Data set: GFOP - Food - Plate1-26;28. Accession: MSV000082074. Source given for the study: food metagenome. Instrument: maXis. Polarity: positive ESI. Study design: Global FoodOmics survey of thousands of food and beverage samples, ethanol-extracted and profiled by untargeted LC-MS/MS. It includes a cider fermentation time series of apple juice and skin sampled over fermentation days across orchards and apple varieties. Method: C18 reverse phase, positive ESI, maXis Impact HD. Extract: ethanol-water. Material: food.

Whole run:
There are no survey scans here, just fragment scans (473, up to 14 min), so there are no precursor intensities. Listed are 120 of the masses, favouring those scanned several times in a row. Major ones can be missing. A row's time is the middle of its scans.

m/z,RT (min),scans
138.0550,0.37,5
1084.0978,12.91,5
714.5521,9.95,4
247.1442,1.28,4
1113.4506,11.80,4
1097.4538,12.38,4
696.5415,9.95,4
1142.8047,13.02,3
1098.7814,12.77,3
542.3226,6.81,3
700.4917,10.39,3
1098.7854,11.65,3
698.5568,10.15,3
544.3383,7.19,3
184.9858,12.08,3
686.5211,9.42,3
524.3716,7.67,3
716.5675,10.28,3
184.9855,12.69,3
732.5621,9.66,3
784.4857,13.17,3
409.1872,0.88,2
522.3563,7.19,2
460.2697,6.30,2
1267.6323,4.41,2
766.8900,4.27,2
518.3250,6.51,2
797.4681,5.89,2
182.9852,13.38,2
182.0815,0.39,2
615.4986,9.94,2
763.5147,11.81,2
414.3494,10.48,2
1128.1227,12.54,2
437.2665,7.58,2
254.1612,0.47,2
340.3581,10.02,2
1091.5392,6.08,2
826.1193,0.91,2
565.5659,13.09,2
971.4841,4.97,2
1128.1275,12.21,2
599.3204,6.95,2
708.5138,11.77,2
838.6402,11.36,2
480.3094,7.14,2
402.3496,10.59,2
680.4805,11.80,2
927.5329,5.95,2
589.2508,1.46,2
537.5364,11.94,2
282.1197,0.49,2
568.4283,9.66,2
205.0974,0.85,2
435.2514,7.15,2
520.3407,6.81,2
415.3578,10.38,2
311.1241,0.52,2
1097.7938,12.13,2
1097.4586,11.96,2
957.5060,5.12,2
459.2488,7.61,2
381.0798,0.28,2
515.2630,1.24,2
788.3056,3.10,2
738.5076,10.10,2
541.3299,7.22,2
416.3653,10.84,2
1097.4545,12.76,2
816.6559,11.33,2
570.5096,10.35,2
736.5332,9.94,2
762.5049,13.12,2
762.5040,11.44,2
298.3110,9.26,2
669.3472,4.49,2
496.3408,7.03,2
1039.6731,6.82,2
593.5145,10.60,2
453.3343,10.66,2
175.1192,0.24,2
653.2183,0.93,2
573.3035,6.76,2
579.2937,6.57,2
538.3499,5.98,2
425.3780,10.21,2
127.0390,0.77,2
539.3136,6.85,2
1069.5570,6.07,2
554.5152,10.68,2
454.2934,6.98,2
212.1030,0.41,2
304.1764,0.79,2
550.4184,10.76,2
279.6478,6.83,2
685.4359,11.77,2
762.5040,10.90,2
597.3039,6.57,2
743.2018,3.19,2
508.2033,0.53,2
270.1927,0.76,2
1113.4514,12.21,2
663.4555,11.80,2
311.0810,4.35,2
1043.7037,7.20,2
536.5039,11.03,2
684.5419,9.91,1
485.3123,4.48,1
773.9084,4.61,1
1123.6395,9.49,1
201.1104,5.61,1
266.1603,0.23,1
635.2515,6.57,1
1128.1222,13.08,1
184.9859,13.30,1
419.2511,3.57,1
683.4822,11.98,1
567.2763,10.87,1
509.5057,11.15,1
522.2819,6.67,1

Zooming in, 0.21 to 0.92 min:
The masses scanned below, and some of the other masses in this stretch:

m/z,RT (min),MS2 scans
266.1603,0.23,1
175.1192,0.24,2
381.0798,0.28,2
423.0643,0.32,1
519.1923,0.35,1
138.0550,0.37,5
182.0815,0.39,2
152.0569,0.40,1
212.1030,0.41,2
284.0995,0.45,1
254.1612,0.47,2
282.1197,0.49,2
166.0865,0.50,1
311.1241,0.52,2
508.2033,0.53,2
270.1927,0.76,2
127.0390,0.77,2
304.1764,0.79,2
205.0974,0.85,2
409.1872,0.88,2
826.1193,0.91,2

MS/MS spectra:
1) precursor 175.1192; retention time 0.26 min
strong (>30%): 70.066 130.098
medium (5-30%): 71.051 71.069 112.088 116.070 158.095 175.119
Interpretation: Putatively Arginine (C6H14N4O2, [M+H]+): O=C(O)C(N)CCCNC(=N)N.
Fragment ions: 175.119: C6H15N4O2+ (precursor); 130.098: C5H12N3O+ loss of CH3NO; 116.070: C5H10NO2+ from *CCCC(N)C(=O)O; 112.088: C5H10N3+ loss of CH5NO2; 70.066: C4H8N+ loss of C2H7N3O2

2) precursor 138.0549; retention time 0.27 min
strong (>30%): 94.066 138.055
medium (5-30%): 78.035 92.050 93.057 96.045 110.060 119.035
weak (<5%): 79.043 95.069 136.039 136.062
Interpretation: The ion is C7H8NO2+. Likely class: Pyridines and derivatives.
Fragment ions: 138.055: C7H8NO2+ (precursor); 110.060: C6H8NO+ loss of CO; 96.045: C5H6NO+ loss of C2H2O; 94.066: C6H8N+ loss of CO2; 93.057: C6H7N+•; 92.050: C6H6N+ loss of CH2O2; 79.043: C5H5N+•; 78.035: C5H4N+ loss of C2H4O2

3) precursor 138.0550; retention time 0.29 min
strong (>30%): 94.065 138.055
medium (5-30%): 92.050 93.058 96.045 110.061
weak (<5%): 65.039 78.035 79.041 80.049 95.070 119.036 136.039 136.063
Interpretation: The ion is C7H8NO2+.
Fragment ions: 138.055: C7H8NO2+ (precursor); 110.061: C6H8NO+ loss of CO; 96.045: C5H6NO+ loss of C2H2O; 94.065: C6H8N+ loss of CO2; 93.058: C6H7N+•; 92.050: C6H6N+ loss of CH2O2; 80.049: C5H6N+ loss of C2H2O2; 65.039: C5H5+ loss of C2H3NO2

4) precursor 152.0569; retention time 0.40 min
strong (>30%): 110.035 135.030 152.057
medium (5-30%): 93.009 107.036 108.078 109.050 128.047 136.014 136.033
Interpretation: The ion is C5H6N5O+.
Fragment ions: 152.057: C5H6N5O+ (precursor); 135.030: C5H3N4O+ loss of NH3; 110.035: C4H4N3O+ loss of CH2N2; 107.036: C4H3N4+ loss of CH3NO; 93.009: C4HN2O+ loss of CH5N3

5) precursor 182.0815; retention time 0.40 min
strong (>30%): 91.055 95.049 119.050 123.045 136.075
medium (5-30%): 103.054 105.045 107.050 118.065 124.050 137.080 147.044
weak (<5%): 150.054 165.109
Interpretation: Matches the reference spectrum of Tyrosine. Formula C9H11NO3, ion [M+H]+, structure NC(Cc1ccc(O)cc1)C(=O)O. Class: Organic acids and derivatives / Carboxylic acids and derivatives.
Fragment ions: 147.044: C9H7O2+ loss of H2O + NH3; 136.075: C8H10NO+ tyrosine immonium; 123.045: C7H7O2+ loss of C2H5NO; 119.050: C8H7O+ loss of CH5NO2; 118.065: C8H8N+ loss of CH2O2 + H2O; 103.054: C8H7+ loss of CH5NO3; 95.049: C6H7O+ from *c1ccc(O)cc1; 91.055: C7H7+ benzyl/tropylium

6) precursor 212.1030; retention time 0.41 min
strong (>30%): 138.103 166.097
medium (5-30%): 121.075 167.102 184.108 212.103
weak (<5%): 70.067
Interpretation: Ion C9H14N3O3+, likely [M+H]+ of C9H13N3O3; structure open. Likely class: Carboxylic acids and derivatives.
Fragment ions: 212.103: C9H14N3O3+ (precursor); 184.108: C8H14N3O2+ loss of CO; 166.097: C8H12N3O+ loss of CH2O2; 138.103: C7H12N3+ loss of C2H2O3; 121.075: C7H9N2+ loss of C2H5NO3

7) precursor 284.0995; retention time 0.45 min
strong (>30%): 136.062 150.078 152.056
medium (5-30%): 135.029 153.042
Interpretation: Ion C10H14N5O5+, likely [M+H]+ of C10H13N5O5; structure open. Likely class: Purine nucleosides.
Possible structures for C10H13N5O5 [M+H]+ (probability): Guanosine, Nc1nc2c(ncn2C2OC(CO)C(O)C2O)c(=O)[nH]1 40%; something else 60%
Fragment ions: 153.042: C5H5N4O2+ loss of C5H9NO3; 152.056: C5H6N5O+ loss of C5H8O4; 150.078: C6H8N5+ loss of C4H6O5; 136.062: C5H6N5+ loss of C5H8O5

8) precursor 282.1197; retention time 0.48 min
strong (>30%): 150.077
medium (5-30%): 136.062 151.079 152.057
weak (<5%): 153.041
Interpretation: The ion is C11H16N5O4+. Likely class: Purine nucleosides.
Fragment ions: 153.041: C5H5N4O2+ loss of C6H11NO2; 152.057: C5H6N5O+ loss of C6H10O3; 150.077: C6H8N5+ loss of C5H8O4; 136.062: C5H6N5+ loss of C6H10O4

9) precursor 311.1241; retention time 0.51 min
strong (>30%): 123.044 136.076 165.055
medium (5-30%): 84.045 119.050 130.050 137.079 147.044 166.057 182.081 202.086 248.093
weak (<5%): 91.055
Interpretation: Putatively Glutamyltyrosine (C14H18N2O6, [M+H]+): NC(CCC(=O)NC(Cc1ccc(O)cc1)C(=O)O)C(=O)O.
Fragment ions: 248.093: C13H14NO4+ loss of CH5NO2; 202.086: C12H12NO2+ loss of C2H7NO4; 182.081: C9H12NO3+ from *NC(Cc1ccc(O)cc1)C(=O)O; 165.055: C9H9O3+ from *C(Cc1ccc(O)cc1)C(=O)O; 147.044: C9H7O2+ loss of C5H12N2O4; 136.076: C8H10NO+ tyrosine immonium; 130.050: C5H8NO3+ from *C(=O)CCC(N)C(=O)O; 123.044: C7H7O2+ loss of C7H12N2O4; 119.050: C8H7O+ loss of C6H12N2O5; 91.055: C7H7+ benzyl/tropylium; 84.045: C4H6NO+

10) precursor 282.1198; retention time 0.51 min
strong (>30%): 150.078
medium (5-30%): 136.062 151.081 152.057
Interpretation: The ion is C11H16N5O4+. Likely class: Purine nucleosides.
Fragment ions: 152.057: C5H6N5O+ loss of C6H10O3; 150.078: C6H8N5+ loss of C5H8O4; 136.062: C5H6N5+ loss of C6H10O4

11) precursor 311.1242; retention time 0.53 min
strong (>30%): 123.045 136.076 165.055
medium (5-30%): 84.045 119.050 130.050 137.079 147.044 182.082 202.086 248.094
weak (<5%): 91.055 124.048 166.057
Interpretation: [M+H]+, C14H18N2O6, OC(=O)C(N)CCC(=O)NC(Cc1ccc(O)cc1)C(=O)O, Glutamyltyrosine [level 2].
Fragment ions: 202.086: C12H12NO2+ loss of C2H7NO4; 182.082: C9H12NO3+ from *NC(Cc1ccc(O)cc1)C(=O)O; 165.055: C9H9O3+ from *C(Cc1ccc(O)cc1)C(=O)O; 147.044: C9H7O2+ loss of C5H12N2O4; 136.076: C8H10NO+ tyrosine immonium; 130.050: C5H8NO3+ from *C(=O)CCC(N)C(=O)O; 123.045: C7H7O2+ loss of C7H12N2O4; 119.050: C8H7O+ loss of C6H12N2O5; 91.055: C7H7+ benzyl/tropylium; 84.045: C4H6NO+

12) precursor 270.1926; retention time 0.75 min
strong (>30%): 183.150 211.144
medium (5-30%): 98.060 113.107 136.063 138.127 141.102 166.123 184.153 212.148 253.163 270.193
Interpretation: Ion C12H24N5O2+, likely [M+H]+ of C12H23N5O2; structure open. Likely class: Carboxylic acids and derivatives.
Possible structures for C12H23N5O2 [M+H]+ (probability): cyclo(L-Leu-Arg), CC(C)CC1NC(=O)C(CCCNC(=N)N)NC1=O 44%; CCC(C)C1NC(=O)C(CCCNC(=N)N)NC1=O (in silico) 7%; something else 49%
Fragment ions: 270.193: C12H24N5O2+ (precursor); 211.144: C11H19N2O2+ loss of CH5N3; 183.150: C10H19N2O+ loss of C2H5N3O; 166.123: C10H16NO+ loss of C2H8N4O; 141.102: C7H13N2O+ loss of C5H11N3O; 138.127: C9H16N+ loss of C3H8N4O2; 136.063: C5H6N5+; 113.107: C6H13N2+ loss of C6H11N3O2; 98.060: C5H8NO+ loss of C7H16N4O

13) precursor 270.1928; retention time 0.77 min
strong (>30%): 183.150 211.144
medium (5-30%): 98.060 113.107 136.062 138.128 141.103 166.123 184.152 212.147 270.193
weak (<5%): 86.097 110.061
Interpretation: Ion C12H24N5O2+, likely [M+H]+ of C12H23N5O2; structure open.
Possible structures for C12H23N5O2 [M+H]+ (probability): cyclo(L-Leu-Arg), CC(C)CC1NC(=O)C(CCCNC(=N)N)NC1=O 44%; CCC(C)C1NC(=O)C(CCCNC(=N)N)NC1=O (in silico) 7%; something else 49%
Fragment ions: 270.193: C12H24N5O2+ (precursor); 211.144: C11H19N2O2+ loss of CH5N3; 183.150: C10H19N2O+ loss of C2H5N3O; 166.123: C10H16NO+ loss of C2H8N4O; 141.103: C7H13N2O+ loss of C5H11N3O; 138.128: C9H16N+ loss of C3H8N4O2; 136.062: C5H6N5+; 113.107: C6H13N2+ loss of C6H11N3O2; 110.061: C6H8NO+ loss of C6H16N4O; 98.060: C5H8NO+ loss of C7H16N4O; 86.097: C5H12N+ loss of C7H12N4O2

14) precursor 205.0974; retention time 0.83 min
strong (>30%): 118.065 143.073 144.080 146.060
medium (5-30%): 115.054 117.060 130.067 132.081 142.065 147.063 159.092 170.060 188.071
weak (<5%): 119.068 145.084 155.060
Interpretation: Putatively Tryptophan (C11H12N2O2, [M+H]+): NC(Cc1c[nH]c2ccccc12)C(=O)O. (Indoles and derivatives).
Fragment ions: 188.071: C11H10NO2+ loss of NH3; 170.060: C11H8NO+ loss of H2O + NH3; 159.092: C10H11N2+ tryptophan immonium; 146.060: C9H8NO+ loss of C2H5NO; 144.080: C10H10N+ loss of CH3NO2; 143.073: C10H9N+•; 142.065: C10H8N+ loss of CH5NO2; 132.081: C9H10N+ from *Cc1c[nH]c2ccccc12; 118.065: C8H8N+ from *c1c[nH]c2ccccc12; 115.054: C9H7+ loss of C2H6N2O2

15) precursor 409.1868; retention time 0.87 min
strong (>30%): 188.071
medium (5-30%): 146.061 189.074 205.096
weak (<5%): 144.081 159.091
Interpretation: Elutes with scan 14, and the two masses fit one molecule, C11H12N2O2, as [M+H]+ there and [2M+H]+ here. That would make the ion C22H25N4O4+.
Fragment ions: 188.071: C11H10NO2+; 159.091: C10H11N2+; 146.061: C9H8NO+; 144.081: C10H10N+

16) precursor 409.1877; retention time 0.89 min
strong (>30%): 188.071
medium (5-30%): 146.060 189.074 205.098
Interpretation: Comes out with scan 14, and together they fit one molecule, C11H12N2O2, as [M+H]+ there and [2M+H]+ here. That would make the ion C22H25N4O4+.
Fragment ions: 205.098: C11H13N2O2+; 188.071: C11H10NO2+; 146.060: C9H8NO+

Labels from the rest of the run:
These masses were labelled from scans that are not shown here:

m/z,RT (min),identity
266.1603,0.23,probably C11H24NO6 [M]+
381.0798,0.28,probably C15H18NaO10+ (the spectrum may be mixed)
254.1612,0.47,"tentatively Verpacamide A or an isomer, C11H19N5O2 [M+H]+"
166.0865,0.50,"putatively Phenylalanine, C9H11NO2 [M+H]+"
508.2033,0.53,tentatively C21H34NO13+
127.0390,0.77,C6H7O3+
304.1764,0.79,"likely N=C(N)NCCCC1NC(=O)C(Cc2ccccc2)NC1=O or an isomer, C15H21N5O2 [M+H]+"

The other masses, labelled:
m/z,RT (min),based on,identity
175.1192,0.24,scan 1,"putatively Arginine, C6H14N4O2 [M+H]+"
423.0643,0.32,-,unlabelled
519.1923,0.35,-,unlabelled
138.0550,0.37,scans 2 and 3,C7H8NO2+
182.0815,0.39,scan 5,"putatively Tyrosine, C9H11NO3 [M+H]+"
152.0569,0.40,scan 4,C5H6N5O+
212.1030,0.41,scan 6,probably C9H13N3O3 [M+H]+
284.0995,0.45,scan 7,probably C10H13N5O5 [M+H]+
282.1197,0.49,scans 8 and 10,C11H16N5O4+
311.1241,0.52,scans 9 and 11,"putatively Glutamyltyrosine, C14H18N2O6 [M+H]+"
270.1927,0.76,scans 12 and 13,probably C12H23N5O2 [M+H]+
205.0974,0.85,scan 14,"putatively Tryptophan, C11H12N2O2 [M+H]+"
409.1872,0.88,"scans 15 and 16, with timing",probably [2M+H]+ of the molecule that gives 205.0974 (putatively Tryptophan)
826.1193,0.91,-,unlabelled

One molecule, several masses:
- At 0.85 min, 2 masses probably come from one molecule, putatively Tryptophan (C11H12N2O2): 205.0974 [M+H]+ and 409.1872 [2M+H]+.